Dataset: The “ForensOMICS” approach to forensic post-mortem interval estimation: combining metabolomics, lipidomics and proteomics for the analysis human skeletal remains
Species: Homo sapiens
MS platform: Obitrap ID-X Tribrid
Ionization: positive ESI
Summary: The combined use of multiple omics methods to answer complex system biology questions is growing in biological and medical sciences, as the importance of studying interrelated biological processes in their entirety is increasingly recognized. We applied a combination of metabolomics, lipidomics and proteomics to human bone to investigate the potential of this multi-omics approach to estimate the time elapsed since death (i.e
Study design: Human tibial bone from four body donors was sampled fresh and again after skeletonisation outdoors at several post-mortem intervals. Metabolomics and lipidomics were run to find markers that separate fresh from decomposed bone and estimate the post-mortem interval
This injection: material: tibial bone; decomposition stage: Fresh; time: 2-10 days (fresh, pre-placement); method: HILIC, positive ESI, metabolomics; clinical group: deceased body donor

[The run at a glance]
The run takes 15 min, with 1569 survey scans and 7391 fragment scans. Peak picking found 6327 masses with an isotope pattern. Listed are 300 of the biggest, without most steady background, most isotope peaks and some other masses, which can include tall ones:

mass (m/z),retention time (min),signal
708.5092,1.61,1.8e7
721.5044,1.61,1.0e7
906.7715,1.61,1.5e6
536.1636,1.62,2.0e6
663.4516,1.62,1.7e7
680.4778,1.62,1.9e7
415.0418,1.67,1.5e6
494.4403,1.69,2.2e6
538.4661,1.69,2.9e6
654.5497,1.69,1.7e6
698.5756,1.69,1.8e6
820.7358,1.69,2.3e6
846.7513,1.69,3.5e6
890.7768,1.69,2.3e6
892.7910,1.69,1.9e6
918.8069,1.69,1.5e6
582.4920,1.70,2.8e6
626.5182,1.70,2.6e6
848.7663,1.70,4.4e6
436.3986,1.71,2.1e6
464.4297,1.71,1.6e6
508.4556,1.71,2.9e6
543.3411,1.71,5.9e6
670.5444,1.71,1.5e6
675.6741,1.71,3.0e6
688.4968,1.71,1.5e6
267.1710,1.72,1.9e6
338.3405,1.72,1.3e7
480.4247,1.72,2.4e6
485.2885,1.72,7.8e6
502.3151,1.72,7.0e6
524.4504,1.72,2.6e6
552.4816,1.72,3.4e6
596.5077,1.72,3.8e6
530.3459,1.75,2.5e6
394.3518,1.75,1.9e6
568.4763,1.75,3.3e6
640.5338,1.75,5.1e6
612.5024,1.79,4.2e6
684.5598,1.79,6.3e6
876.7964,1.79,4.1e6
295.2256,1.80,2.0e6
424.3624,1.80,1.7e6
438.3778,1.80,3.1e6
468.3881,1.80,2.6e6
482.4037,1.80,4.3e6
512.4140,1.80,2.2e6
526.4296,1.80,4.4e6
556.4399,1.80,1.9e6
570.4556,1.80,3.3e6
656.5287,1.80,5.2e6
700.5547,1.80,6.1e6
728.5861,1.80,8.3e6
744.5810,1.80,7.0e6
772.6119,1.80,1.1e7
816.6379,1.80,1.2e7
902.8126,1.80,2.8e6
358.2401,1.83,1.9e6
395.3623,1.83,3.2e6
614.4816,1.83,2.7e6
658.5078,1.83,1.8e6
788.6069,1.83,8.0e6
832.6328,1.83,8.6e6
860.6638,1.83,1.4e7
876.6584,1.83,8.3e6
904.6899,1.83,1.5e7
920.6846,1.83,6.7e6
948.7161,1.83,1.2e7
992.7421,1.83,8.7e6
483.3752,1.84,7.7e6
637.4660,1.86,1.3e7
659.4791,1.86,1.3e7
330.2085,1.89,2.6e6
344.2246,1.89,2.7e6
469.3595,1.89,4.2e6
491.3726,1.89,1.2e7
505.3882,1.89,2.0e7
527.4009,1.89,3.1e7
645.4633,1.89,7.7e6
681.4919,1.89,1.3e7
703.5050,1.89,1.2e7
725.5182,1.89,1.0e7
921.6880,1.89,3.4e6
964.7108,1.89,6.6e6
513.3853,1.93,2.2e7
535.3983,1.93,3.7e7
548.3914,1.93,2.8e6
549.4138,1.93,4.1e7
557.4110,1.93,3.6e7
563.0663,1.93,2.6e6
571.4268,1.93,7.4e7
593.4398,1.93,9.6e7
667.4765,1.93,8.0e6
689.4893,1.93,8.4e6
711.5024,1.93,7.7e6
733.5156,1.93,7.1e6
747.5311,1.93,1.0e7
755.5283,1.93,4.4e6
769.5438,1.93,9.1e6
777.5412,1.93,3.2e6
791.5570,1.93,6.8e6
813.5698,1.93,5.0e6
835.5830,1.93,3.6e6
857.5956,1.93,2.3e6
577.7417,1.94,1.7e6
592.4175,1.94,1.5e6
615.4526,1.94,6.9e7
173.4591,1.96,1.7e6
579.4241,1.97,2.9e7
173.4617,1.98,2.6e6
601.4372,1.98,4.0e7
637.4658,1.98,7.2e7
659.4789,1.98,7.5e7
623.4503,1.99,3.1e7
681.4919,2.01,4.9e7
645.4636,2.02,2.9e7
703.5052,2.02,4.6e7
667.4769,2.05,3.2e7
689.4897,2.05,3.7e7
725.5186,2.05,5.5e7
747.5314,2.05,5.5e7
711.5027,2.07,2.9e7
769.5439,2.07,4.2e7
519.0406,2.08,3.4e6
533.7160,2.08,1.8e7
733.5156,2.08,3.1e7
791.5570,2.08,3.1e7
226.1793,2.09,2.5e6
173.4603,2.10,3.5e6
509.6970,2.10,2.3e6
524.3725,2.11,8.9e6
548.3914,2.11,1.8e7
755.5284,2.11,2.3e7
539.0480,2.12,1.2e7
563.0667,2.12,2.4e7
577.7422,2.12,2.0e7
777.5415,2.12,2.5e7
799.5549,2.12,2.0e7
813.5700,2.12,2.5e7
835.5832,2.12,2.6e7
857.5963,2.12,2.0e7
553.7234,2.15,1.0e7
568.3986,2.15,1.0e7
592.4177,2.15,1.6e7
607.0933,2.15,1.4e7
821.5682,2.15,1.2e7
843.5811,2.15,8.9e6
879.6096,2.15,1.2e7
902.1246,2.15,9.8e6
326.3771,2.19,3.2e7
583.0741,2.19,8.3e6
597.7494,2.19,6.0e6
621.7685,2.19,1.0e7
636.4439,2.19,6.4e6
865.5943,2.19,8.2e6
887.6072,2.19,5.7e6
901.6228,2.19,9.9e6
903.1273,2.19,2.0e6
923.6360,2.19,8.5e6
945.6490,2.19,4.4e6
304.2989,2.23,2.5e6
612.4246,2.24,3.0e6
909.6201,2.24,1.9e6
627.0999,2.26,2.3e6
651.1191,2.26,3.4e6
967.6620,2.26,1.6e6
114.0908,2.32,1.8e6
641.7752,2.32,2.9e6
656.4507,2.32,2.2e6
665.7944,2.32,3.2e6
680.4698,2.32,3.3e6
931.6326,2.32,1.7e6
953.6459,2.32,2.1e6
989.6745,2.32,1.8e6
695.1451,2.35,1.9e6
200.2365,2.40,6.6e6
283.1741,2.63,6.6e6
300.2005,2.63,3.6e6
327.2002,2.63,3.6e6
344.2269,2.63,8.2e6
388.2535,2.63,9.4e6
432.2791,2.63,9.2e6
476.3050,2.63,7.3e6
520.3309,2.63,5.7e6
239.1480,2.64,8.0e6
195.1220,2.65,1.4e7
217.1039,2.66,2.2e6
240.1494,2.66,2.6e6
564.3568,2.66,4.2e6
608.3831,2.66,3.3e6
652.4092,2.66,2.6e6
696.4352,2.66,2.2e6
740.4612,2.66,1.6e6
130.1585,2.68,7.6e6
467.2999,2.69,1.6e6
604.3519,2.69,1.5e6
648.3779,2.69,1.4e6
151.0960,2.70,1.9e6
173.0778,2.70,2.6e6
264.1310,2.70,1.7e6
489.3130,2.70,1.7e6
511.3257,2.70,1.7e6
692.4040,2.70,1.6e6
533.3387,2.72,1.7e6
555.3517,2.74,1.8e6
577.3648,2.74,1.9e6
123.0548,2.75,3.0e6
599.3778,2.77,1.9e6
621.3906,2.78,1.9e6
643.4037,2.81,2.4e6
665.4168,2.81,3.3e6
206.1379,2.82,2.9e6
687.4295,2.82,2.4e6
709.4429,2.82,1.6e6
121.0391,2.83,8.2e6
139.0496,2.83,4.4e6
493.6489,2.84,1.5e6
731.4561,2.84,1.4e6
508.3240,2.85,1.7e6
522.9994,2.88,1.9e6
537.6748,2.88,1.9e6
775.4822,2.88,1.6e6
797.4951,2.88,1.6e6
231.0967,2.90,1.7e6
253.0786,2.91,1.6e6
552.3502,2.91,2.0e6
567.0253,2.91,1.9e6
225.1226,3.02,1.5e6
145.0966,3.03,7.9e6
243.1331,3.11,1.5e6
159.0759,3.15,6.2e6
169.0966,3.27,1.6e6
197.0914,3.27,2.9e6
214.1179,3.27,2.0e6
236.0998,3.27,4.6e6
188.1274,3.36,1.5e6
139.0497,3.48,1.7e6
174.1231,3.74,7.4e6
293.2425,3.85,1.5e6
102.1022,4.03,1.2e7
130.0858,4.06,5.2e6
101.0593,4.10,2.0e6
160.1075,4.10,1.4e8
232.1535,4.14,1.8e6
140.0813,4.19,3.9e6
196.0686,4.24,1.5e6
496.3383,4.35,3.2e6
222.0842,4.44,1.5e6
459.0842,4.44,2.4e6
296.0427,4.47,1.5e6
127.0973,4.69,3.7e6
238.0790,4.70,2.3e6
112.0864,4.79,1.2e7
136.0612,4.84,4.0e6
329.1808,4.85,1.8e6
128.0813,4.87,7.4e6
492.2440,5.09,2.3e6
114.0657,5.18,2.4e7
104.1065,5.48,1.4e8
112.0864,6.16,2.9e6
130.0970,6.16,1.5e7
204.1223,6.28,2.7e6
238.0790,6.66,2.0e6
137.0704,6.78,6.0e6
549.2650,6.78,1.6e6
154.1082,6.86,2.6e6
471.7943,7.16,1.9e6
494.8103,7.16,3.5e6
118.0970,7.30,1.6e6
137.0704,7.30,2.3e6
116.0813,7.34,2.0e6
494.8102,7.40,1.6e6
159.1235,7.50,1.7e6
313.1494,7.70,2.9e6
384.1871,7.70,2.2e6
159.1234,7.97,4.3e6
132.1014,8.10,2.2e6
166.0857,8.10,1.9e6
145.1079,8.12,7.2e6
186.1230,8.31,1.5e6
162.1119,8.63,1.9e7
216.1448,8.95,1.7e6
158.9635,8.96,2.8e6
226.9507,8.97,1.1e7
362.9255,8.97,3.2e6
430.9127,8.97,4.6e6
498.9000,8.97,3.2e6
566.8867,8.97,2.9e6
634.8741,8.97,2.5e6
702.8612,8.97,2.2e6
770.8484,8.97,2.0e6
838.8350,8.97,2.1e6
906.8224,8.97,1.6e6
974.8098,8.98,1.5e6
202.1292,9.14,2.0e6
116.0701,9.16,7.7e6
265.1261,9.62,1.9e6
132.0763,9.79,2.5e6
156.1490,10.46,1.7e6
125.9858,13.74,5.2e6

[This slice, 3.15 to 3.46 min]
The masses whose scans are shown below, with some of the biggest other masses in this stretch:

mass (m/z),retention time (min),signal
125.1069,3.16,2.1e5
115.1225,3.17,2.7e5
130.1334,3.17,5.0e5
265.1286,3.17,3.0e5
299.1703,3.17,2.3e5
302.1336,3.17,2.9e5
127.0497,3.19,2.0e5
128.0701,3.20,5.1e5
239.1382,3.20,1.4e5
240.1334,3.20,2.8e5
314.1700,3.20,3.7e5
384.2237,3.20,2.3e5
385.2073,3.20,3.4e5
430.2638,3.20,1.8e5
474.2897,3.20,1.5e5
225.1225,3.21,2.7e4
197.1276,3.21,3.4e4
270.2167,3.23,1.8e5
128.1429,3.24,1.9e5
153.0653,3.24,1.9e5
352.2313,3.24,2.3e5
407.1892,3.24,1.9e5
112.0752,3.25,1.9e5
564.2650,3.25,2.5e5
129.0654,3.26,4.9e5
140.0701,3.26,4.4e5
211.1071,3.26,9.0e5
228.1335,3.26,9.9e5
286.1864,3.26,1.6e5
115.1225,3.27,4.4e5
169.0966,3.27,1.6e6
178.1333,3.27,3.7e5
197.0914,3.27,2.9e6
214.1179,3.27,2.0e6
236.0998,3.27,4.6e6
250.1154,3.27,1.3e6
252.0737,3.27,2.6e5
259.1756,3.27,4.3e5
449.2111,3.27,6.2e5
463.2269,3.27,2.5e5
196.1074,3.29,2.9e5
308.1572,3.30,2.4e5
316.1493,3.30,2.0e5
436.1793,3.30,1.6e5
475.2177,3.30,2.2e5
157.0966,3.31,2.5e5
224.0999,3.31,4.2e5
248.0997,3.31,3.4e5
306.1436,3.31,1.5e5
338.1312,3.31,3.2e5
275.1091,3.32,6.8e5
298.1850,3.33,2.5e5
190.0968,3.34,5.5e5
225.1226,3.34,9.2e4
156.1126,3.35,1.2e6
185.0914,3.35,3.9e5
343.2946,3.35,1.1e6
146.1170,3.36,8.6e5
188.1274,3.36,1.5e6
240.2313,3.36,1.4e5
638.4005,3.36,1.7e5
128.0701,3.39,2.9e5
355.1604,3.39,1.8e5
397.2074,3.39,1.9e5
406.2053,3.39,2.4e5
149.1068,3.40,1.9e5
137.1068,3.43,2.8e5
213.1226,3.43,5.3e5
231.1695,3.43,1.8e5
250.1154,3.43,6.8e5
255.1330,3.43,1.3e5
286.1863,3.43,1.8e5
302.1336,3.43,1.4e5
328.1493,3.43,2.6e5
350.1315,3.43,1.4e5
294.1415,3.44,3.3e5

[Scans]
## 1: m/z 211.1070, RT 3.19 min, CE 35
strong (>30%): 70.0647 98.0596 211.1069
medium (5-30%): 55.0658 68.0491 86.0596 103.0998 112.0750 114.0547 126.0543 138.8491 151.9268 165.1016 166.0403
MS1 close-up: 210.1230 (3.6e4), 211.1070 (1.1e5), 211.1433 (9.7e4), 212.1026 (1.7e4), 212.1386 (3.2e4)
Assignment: [M+H]+ of C10H14N2O3; a weak lead is Cyclic-Pro-hyp, O=C1C2CC(O)CN2C(=O)C2CCCN12 or something close to it. (p = 0.57).
Assigned peaks: 68.0491: C4H6N+; 70.0647: C4H8N+; 86.0596: C4H8NO+; 98.0596: C5H8NO+; 112.0750: C6H10NO+ loss of C4H5NO2; 114.0547: C5H8NO2+ loss of C5H7NO; 126.0543: C6H8NO2+ loss of C4H7NO; 165.1016: C9H13N2O+ loss of CH2O2; 211.1069: precursor

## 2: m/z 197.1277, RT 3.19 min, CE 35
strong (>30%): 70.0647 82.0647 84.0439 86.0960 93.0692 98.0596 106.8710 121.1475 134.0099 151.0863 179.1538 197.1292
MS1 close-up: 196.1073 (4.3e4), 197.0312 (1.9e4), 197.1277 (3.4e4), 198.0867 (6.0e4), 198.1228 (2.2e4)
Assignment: Tentatively Fasoracetam, O=C1CCC(C(=O)N2CCCCC2)N1 (C10H16N2O2, [M+H]+). (p = 0.53) The spectrum may be mixed.
Chance of each structure for C10H16N2O2 [M+H]+: Fasoracetam, O=C1CCC(C(=O)N2CCCCC2)N1 (0.53); not listed (0.47)
Assigned peaks: 70.0647: C4H8N+; 82.0647: C5H8N+; 84.0439: C4H6NO+; 86.0960: C5H12N+; 93.0692: C7H9+; 98.0596: C5H8NO+ loss of C5H9NO; 151.0863: C8H11N2O+ loss of C2H6O; 197.1292: precursor

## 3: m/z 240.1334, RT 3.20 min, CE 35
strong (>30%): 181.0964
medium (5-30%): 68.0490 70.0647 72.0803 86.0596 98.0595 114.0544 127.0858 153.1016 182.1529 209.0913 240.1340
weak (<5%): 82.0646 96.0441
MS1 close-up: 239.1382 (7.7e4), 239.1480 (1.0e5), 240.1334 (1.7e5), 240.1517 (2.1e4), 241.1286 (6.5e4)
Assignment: C11H18N3O3+; most likely C11H17N3O3 as [M+H]+. No structure assigned. (p = 0.91).
Assigned peaks: 68.0490: C4H6N+; 70.0647: C4H8N+; 72.0803: C4H10N+; 82.0646: C5H8N+; 86.0596: C4H8NO+; 96.0441: C5H6NO+; 98.0595: C5H8NO+; 114.0544: C5H8NO2+; 127.0858: C6H11N2O+; 153.1016: C8H13N2O+ loss of C3H5NO2; 181.0964: C9H13N2O2+ loss of C2H5NO; 209.0913: C10H13N2O3+ loss of CH5N; 240.1340: precursor

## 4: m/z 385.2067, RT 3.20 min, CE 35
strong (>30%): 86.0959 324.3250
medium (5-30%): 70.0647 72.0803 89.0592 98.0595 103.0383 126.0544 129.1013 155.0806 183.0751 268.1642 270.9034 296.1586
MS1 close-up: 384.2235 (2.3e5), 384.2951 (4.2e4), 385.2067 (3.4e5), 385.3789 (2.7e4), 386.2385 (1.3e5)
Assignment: Unknown.

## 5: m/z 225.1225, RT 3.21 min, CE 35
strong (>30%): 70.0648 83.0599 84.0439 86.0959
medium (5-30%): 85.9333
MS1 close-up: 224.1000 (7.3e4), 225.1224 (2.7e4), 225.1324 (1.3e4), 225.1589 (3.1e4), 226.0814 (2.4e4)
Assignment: C11H17N2O3+; most likely C11H16N2O3 as [M+H]+. No structure assigned. (p = 0.71) The spectrum may be mixed.
Chance of each structure for C11H18N2O4 [M+H-H2O]+: Pyroglutamylleucine, CC(C)CC(NC(=O)C1CCC(=O)N1)C(=O)O (0.11); not listed (0.89)
Assigned peaks: 70.0648: C4H8N+; 83.0599: C4H7N2+; 84.0439: C4H6NO+; 86.0959: C5H12N+

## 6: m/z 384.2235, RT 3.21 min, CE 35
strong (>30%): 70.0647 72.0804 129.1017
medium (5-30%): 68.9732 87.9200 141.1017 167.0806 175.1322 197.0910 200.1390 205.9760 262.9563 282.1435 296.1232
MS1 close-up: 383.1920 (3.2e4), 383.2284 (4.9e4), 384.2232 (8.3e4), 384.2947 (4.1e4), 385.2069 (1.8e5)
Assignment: Not annotated.

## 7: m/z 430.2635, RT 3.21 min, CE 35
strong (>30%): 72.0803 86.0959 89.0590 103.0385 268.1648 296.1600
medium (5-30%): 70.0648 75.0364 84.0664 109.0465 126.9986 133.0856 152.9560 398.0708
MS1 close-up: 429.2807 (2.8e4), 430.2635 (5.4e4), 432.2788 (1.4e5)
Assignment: The ion is C18H40NO10+. This scan alone may not settle the call. (p = 0.95).
Assigned peaks: 89.0590: C4H9O2+; 103.0385: C4H7O3+; 133.0856: C6H13O3+; 268.1648: C15H24O4+•; 296.1600: C16H24O5+•

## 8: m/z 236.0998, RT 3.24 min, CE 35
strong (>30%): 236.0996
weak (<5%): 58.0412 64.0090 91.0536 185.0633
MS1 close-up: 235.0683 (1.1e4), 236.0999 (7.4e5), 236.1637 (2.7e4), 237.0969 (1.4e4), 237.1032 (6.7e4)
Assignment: Best ion formula, uncertain: C9H15N3NaO3+. This scan alone may not settle the call. (p = 0.80).
Assigned peaks: 91.0536: C7H7+; 236.0996: precursor

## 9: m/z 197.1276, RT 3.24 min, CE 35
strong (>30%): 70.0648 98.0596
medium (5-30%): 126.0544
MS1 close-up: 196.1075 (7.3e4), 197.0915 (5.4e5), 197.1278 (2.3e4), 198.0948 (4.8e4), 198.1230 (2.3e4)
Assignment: The ion is C10H17N2O2+. (p = 0.99).
Chance of each structure for C10H16N2O2 [M+H]+: 2-(pyrrolidine-1-carbonyl)pyrrolidine-1-carbaldehyde, O=CN1CCCC1C(=O)N1CCCC1 (0.14); 1-(2-oxo-2-pyrrolidin-1-ylethyl)pyrrolidin-2-one, O=C(CN1CCCC1=O)N1CCCC1 (0.03); not listed (0.83)
Assigned peaks: 70.0648: C4H8N+; 98.0596: C5H8NO+ loss of C5H9NO; 126.0544: C6H8NO2+ loss of C4H9N

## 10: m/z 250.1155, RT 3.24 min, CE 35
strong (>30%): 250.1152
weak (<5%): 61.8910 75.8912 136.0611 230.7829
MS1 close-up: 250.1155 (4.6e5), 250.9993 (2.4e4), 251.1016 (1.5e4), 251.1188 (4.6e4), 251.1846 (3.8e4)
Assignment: The ion is C10H17N3NaO3+. Another ion of the same compound would help confirm this.

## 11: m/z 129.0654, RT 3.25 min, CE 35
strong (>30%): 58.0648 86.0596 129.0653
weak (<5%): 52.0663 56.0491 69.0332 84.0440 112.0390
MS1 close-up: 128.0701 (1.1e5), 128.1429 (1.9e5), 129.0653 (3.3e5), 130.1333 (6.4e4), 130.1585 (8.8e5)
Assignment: C5H9N2O2+; most likely C5H8N2O2 as [M+H]+. No structure assigned. (p = 0.75).
Chance of each structure for C5H8N2O2 [M+H]+: 5,6-dihydro thymine, CC1CNC(=O)NC1=O (0.17); 5,5-Dimethylhydantoin, CC1(C)NC(=O)NC1=O (0.08); not listed (0.75)
Assigned peaks: 56.0491: C3H6N+ loss of C2H3NO2; 58.0648: C3H8N+ loss of C2HNO2; 69.0332: C4H5O+ loss of CH4N2O; 84.0440: C4H6NO+ loss of CH3NO; 86.0596: C4H8NO+ loss of HNCO; 129.0653: precursor

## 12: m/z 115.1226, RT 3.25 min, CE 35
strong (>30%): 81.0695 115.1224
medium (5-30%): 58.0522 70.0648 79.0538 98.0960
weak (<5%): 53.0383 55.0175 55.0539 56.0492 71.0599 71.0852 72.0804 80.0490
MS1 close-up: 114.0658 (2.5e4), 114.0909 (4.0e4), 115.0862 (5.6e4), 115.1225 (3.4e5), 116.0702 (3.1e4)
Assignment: C6H15N2+; most likely C6H14N2 as [M+H]+. No structure assigned.

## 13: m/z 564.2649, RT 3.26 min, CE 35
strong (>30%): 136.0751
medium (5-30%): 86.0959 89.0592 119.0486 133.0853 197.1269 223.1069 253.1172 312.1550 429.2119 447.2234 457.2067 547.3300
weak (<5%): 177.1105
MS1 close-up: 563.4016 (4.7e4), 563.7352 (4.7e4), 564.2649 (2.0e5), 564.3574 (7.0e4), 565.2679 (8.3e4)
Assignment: C26H38N5O9+; most likely C26H37N5O9 as [M+H]+. No structure assigned. (p = 0.74).
Assigned peaks: 86.0959: C5H12N+; 89.0592: C4H9O2+; 119.0486: C8H7O+; 133.0853: C6H13O3+; 136.0751: C8H10NO+; 177.1105: C8H17O4+; 197.1269: C10H17N2O2+; 223.1069: C11H15N2O3+; 253.1172: C12H17N2O4+; 429.2119: C22H29N4O5+; 457.2067: C23H29N4O6+

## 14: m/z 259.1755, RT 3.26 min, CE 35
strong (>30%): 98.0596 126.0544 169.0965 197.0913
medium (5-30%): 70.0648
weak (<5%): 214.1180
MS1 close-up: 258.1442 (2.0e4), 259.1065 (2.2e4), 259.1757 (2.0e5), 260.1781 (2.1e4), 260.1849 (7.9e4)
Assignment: Best ion formula, uncertain: C11H23N4O3+. (p = 0.77).
Assigned peaks: 70.0648: C4H8N+; 98.0596: C5H8NO+; 126.0544: C6H8NO2+; 169.0965: C8H13N2O2+ loss of C3H10N2O

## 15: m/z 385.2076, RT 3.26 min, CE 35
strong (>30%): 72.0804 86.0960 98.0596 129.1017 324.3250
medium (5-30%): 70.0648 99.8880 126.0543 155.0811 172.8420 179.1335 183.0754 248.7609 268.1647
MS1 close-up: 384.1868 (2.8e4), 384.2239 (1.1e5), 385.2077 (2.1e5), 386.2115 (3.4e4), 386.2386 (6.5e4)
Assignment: Best ion formula, uncertain: C17H29N4O6+. Another ion of the same compound would help confirm this. (p = 0.73).
Assigned peaks: 70.0648: C4H8N+; 72.0804: C4H10N+; 86.0960: C5H12N+; 98.0596: C5H8NO+; 126.0543: C6H8NO2+; 129.1017: C6H13N2O+; 155.0811: C7H11N2O2+; 183.0754: C8H11N2O3+; 268.1647: C13H22N3O3+

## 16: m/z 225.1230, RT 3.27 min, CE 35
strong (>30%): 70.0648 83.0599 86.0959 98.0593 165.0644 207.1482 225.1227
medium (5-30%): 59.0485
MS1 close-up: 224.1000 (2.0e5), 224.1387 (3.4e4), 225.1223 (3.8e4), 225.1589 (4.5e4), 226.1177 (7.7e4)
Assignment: Best ion formula, uncertain: C11H17N2O3+. (p = 0.70) The spectrum may be mixed.
Assigned peaks: 59.0485: C3H7O+; 70.0648: C4H8N+; 83.0599: C4H7N2+; 86.0959: C5H12N+; 98.0593: C5H8NO+; 165.0644: C8H9N2O2+ loss of C3H8O; 225.1227: precursor

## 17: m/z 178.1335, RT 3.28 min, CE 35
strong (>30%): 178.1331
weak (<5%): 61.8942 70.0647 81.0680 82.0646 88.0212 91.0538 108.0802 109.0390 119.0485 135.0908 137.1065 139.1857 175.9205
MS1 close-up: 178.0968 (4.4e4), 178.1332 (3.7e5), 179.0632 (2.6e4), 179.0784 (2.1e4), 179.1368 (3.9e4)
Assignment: Best ion formula, uncertain: C10H16N3+. This scan alone may not settle the call. (p = 0.90).
Assigned peaks: 70.0647: C4H8N+; 82.0646: C5H8N+ loss of C5H8N2; 91.0538: C7H7+ loss of C3H9N3; 108.0802: C7H10N+ loss of C3H6N2; 135.0908: C8H11N2+ loss of C2H5N; 137.1065: C8H13N2+ loss of C2H3N; 178.1331: precursor

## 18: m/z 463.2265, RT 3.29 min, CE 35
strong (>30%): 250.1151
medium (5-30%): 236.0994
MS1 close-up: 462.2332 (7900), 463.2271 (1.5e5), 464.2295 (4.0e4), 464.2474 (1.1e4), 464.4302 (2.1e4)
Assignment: Ranked ion formulas (unconfirmed): C20H35N2O10+ 0.54.

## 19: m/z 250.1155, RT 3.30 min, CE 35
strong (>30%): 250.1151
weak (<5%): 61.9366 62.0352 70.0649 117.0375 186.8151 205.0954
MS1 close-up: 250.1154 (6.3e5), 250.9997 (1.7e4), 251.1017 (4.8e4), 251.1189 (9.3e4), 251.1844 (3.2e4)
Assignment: The ion is C10H17N3NaO3+. Another ion of the same compound would help confirm this.

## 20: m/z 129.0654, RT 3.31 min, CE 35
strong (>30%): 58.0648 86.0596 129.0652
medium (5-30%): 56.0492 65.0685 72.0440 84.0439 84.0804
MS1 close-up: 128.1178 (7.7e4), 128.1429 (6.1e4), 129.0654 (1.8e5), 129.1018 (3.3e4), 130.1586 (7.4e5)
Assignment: C5H9N2O2+; most likely C5H8N2O2 as [M+H]+. No structure assigned. (p = 0.74).
Chance of each structure for C5H8N2O2 [M+H]+: 5,6-dihydro thymine, CC1CNC(=O)NC1=O (0.16); 5,5-Dimethylhydantoin, CC1(C)NC(=O)NC1=O (0.08); not listed (0.76)
Assigned peaks: 56.0492: C3H6N+ loss of C2H3NO2; 58.0648: C3H8N+ loss of C2HNO2; 72.0440: C3H6NO+ loss of C2H3NO; 84.0439: C4H6NO+ loss of CH3NO; 86.0596: C4H8NO+ loss of HNCO; 129.0652: precursor

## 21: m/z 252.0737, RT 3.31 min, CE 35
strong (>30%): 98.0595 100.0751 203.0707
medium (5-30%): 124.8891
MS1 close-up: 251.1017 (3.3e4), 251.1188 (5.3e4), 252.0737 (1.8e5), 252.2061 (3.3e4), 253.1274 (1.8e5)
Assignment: Comes out with scan 8, and together they fit one molecule, C9H15N3O3, as [M+Na]+ there and [M+K]+ here. The ion is then C9H15KN3O3+.
Assigned peaks: 98.0595: C5H8NO+; 100.0751: C5H10NO+

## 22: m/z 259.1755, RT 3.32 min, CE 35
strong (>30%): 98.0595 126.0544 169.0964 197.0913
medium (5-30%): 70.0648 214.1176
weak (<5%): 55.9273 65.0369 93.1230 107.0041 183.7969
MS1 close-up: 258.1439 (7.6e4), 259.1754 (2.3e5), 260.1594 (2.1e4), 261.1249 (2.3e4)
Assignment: Best ion formula, uncertain: C11H23N4O3+. (p = 0.77).
Assigned peaks: 70.0648: C4H8N+; 98.0595: C5H8NO+; 126.0544: C6H8NO2+; 169.0964: C8H13N2O2+ loss of C3H10N2O; 214.1176: C9H16N3O3+ loss of C2H7N

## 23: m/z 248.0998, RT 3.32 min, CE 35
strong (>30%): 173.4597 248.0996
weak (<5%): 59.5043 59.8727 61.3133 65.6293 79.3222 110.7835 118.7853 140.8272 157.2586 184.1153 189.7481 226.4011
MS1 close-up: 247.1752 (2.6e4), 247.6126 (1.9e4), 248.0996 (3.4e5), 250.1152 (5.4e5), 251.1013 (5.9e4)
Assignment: The ion is C10H15N3NaO3+. Another ion of the same compound would help confirm this.

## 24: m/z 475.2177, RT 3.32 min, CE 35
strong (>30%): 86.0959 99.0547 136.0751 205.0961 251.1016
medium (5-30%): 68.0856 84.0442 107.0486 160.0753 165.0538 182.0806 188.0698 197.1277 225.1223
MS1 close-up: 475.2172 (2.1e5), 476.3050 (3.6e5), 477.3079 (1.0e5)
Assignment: Best ion formula, uncertain: C23H31N4O7+. (p = 0.71).
Assigned peaks: 84.0442: C4H6NO+; 86.0959: C5H12N+; 99.0547: C4H7N2O+; 107.0486: C7H7O+; 136.0751: C8H10NO+; 160.0753: C10H10NO+; 165.0538: C9H9O3+; 182.0806: C9H12NO3+; 188.0698: C11H10NO2+; 197.1277: C10H17N2O2+; 205.0961: C11H13N2O2+; 225.1223: C11H17N2O3+; 251.1016: C12H15N2O4+

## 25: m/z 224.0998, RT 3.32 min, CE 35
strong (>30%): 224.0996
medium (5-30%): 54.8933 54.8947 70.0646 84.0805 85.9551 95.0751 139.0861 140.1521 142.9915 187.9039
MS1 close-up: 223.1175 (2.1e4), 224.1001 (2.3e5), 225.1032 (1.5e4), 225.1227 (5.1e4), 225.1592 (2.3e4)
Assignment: The ion is C8H15N3NaO3+. Another ion of the same compound would help confirm this.

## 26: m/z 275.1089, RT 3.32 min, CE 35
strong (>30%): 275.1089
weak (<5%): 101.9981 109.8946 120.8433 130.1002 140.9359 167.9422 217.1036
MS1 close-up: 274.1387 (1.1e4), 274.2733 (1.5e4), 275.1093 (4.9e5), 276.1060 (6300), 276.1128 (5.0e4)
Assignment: Best ion formula, uncertain: C10H20NaO7+. This scan alone may not settle the call.

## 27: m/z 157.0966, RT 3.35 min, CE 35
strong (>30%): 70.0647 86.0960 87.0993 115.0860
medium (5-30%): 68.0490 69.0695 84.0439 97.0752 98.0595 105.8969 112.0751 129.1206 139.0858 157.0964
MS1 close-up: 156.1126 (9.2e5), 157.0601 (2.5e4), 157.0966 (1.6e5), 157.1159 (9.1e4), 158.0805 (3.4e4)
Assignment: C7H13N2O2+; most likely C7H12N2O2 as [M+H]+. No structure assigned. (p = 0.82).
Chance of each structure: CC(=O)NC1CCCNC1=O as [M+H]+ (0.17); 1-acetylpyrrolidine-2-carboxamide, CC(=O)N1CCCC1C(N)=O as [M+H]+ (0.10); N-Alpha-Acetyl-Ornithine, CC(=O)NC(CCCN)C(=O)O as [M+H-H2O]+ (0.05); not listed (0.68)
Assigned peaks: 68.0490: C4H6N+ loss of C3H7NO2; 69.0695: C5H9+ loss of C2H4N2O2; 70.0647: C4H8N+ loss of C3H5NO2; 84.0439: C4H6NO+ loss of C3H7NO; 86.0960: C5H12N+ loss of C2HNO2; 97.0752: C5H9N2+ loss of C2H4O2; 98.0595: C5H8NO+ loss of C2H5NO; 112.0751: C6H10NO+ loss of CH3NO; 115.0860: C5H11N2O+ loss of C2H2O; 139.0858: C7H11N2O+ loss of H2O; 157.0964: precursor

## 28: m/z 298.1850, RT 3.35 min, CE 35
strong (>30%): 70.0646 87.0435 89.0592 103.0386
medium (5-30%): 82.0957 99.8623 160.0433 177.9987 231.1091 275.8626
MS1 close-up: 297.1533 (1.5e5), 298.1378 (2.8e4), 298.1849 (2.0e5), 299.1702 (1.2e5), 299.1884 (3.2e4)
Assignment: The ion is C12H28NO7+. This scan alone may not settle the call. (p = 0.94).
Assigned peaks: 87.0435: C4H7O2+; 89.0592: C4H9O2+; 103.0386: C4H7O3+

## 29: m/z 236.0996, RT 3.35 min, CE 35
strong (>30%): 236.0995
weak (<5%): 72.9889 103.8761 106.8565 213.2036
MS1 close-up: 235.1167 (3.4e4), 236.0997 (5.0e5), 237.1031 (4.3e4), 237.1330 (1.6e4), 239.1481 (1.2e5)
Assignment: Elutes with scan 21, and together they fit one molecule, C9H15N3O3, as [M+K]+ there and [M+Na]+ here. That would make the ion C9H15N3NaO3+.

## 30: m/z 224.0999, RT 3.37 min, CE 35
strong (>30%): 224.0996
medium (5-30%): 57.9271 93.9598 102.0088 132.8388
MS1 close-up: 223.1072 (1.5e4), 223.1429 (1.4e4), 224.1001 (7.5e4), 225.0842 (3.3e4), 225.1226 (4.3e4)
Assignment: The ion is C8H15N3NaO3+. Another ion of the same compound would help confirm this.

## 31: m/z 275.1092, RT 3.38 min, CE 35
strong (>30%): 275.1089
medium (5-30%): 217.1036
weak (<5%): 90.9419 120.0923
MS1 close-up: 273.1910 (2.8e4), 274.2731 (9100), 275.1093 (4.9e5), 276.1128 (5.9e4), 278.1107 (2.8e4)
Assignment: Best ion formula, uncertain: C10H20NaO7+. This scan alone may not settle the call. (p = 0.87).
Assigned peaks: 120.0923: C9H12+•; 217.1036: C8H18NaO5+ loss of C2H2O2; 275.1089: precursor

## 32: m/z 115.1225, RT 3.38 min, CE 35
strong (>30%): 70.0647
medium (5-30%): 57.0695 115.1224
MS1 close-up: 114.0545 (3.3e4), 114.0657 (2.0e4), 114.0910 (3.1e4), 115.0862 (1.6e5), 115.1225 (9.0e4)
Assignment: C6H15N2+; most likely C6H14N2 as [M+H]+. No structure assigned. (p = 0.71) The spectrum may be mixed.
Assigned peaks: 57.0695: C4H9+ loss of C2H6N2; 70.0647: C4H8N+ loss of C2H7N; 115.1224: precursor

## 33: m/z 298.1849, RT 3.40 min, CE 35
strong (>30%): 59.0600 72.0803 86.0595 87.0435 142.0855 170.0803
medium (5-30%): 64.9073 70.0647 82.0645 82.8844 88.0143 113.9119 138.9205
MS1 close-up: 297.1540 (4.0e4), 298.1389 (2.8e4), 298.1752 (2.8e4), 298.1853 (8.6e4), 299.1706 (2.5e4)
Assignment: The ion is C12H28NO7+. This scan alone may not settle the call. (p = 0.94).
Assigned peaks: 87.0435: C4H7O2+

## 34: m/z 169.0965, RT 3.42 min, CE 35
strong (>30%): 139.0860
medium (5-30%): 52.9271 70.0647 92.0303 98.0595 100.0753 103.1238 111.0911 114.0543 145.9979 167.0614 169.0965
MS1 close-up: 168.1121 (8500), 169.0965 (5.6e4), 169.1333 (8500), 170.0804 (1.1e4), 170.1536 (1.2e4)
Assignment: C8H13N2O2+; most likely C8H12N2O2 as [M+H]+. No structure assigned. (p = 0.80).
Assigned peaks: 70.0647: C4H8N+ loss of C4H5NO2; 98.0595: C5H8NO+ loss of C3H5NO; 100.0753: C5H10NO+ loss of C3H3NO; 111.0911: C6H11N2+ loss of C2H2O2; 114.0543: C5H8NO2+ loss of C3H5N; 139.0860: C7H11N2O+ loss of CH2O; 169.0965: precursor

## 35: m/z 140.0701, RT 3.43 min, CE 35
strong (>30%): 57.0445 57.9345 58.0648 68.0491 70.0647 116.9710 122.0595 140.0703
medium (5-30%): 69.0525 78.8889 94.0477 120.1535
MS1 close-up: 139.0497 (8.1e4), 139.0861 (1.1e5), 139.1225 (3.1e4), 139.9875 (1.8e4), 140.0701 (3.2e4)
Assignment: The ion is C7H10NO2+. This scan alone may not settle the call. (p = 0.98) The spectrum may be mixed.
Assigned peaks: 58.0648: C3H8N+ loss of C4H2O2; 68.0491: C4H6N+ loss of C3H4O2; 70.0647: C4H8N+ loss of C3H2O2; 122.0595: C7H8NO+ loss of H2O; 140.0703: precursor

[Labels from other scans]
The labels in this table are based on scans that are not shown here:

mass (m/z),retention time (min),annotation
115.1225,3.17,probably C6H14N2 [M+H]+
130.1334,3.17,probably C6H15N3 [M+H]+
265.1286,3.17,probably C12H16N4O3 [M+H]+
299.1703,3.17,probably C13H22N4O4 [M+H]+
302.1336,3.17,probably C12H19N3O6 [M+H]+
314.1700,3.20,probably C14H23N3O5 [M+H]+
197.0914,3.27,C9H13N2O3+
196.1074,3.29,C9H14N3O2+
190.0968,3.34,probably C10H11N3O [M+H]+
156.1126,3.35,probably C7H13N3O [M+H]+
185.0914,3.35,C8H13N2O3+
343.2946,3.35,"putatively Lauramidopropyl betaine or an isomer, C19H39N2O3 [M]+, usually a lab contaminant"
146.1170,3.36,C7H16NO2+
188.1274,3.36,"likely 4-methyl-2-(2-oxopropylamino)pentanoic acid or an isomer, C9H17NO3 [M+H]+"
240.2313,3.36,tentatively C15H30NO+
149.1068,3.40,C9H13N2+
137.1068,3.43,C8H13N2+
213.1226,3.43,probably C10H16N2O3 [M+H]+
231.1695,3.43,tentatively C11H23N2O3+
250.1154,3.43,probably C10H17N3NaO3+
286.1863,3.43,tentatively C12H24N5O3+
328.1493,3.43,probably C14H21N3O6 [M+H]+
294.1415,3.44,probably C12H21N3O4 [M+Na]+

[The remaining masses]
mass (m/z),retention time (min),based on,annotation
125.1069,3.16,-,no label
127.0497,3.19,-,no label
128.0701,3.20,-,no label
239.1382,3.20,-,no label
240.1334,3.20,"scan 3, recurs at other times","probably C11H17N3O3 [M+H]+ (perhaps background, or a peak's tail)"
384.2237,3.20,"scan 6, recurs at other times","no label (perhaps background, or a peak's tail)"
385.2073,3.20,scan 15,tentatively C17H29N4O6+
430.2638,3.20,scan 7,probably C18H40NO10+
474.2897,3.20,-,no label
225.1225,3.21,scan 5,probably C11H16N2O3 [M+H]+ (the spectrum may be mixed)
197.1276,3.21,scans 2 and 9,"tentatively Fasoracetam, C10H16N2O2 [M+H]+ (the spectrum may be mixed)"
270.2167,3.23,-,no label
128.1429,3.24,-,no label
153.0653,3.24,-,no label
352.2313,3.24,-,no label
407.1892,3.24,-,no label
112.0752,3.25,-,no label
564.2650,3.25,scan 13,probably C26H37N5O9 [M+H]+
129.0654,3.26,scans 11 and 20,probably C5H8N2O2 [M+H]+
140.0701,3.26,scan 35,probably C7H10NO2+ (the spectrum may be mixed)
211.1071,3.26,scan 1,"tentatively Cyclic-Pro-hyp or an isomer, C10H14N2O3 [M+H]+"
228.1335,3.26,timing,probably [M+NH4]+ of the molecule that gives 211.1071 (tentatively Cyclic-Pro-hyp or an isomer)
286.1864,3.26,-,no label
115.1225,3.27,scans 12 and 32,probably C6H14N2 [M+H]+
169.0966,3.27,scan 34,probably C8H12N2O2 [M+H]+
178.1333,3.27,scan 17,tentatively C10H16N3+
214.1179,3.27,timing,probably [M+H]+ of the molecule that gives 252.0737 (C9H15N3O3)
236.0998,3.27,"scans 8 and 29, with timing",probably [M+Na]+ of the molecule that gives 252.0737 (C9H15N3O3)
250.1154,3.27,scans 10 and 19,probably C10H17N3NaO3+
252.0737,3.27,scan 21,probably C9H15N3O3 [M+K]+
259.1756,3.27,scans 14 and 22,tentatively C11H23N4O3+
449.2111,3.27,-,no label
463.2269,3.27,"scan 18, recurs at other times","no label (perhaps background, or a peak's tail)"
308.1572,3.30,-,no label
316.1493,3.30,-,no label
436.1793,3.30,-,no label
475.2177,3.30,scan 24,tentatively C23H31N4O7+
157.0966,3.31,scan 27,probably C7H12N2O2 [M+H]+
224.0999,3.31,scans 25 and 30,probably C8H15N3NaO3+
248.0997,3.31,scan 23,probably C10H15N3NaO3+
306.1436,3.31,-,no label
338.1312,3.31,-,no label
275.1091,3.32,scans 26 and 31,tentatively C10H20NaO7+
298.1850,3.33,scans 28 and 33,probably C12H28NO7+
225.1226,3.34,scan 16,tentatively C11H17N2O3+ (the spectrum may be mixed)
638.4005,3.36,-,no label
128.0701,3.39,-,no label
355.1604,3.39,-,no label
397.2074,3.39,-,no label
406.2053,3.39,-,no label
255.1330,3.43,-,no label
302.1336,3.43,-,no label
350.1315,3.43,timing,probably [M+Na]+ of the molecule that gives 328.1493 (C14H21N3O6)

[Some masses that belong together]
- At 3.26 min, 2 masses probably come from one molecule, tentatively Cyclic-Pro-hyp or an isomer (C10H14N2O3): 211.1071 [M+H]+ and 228.1335 [M+NH4]+.
- At 3.27 min, 3 masses probably come from one molecule, C9H15N3O3: 252.0737 [M+K]+, 214.1179 [M+H]+ and 236.0998 [M+Na]+.
- At 3.43 min, 2 masses probably come from one molecule, C14H21N3O6: 328.1493 [M+H]+ and 350.1315 [M+Na]+.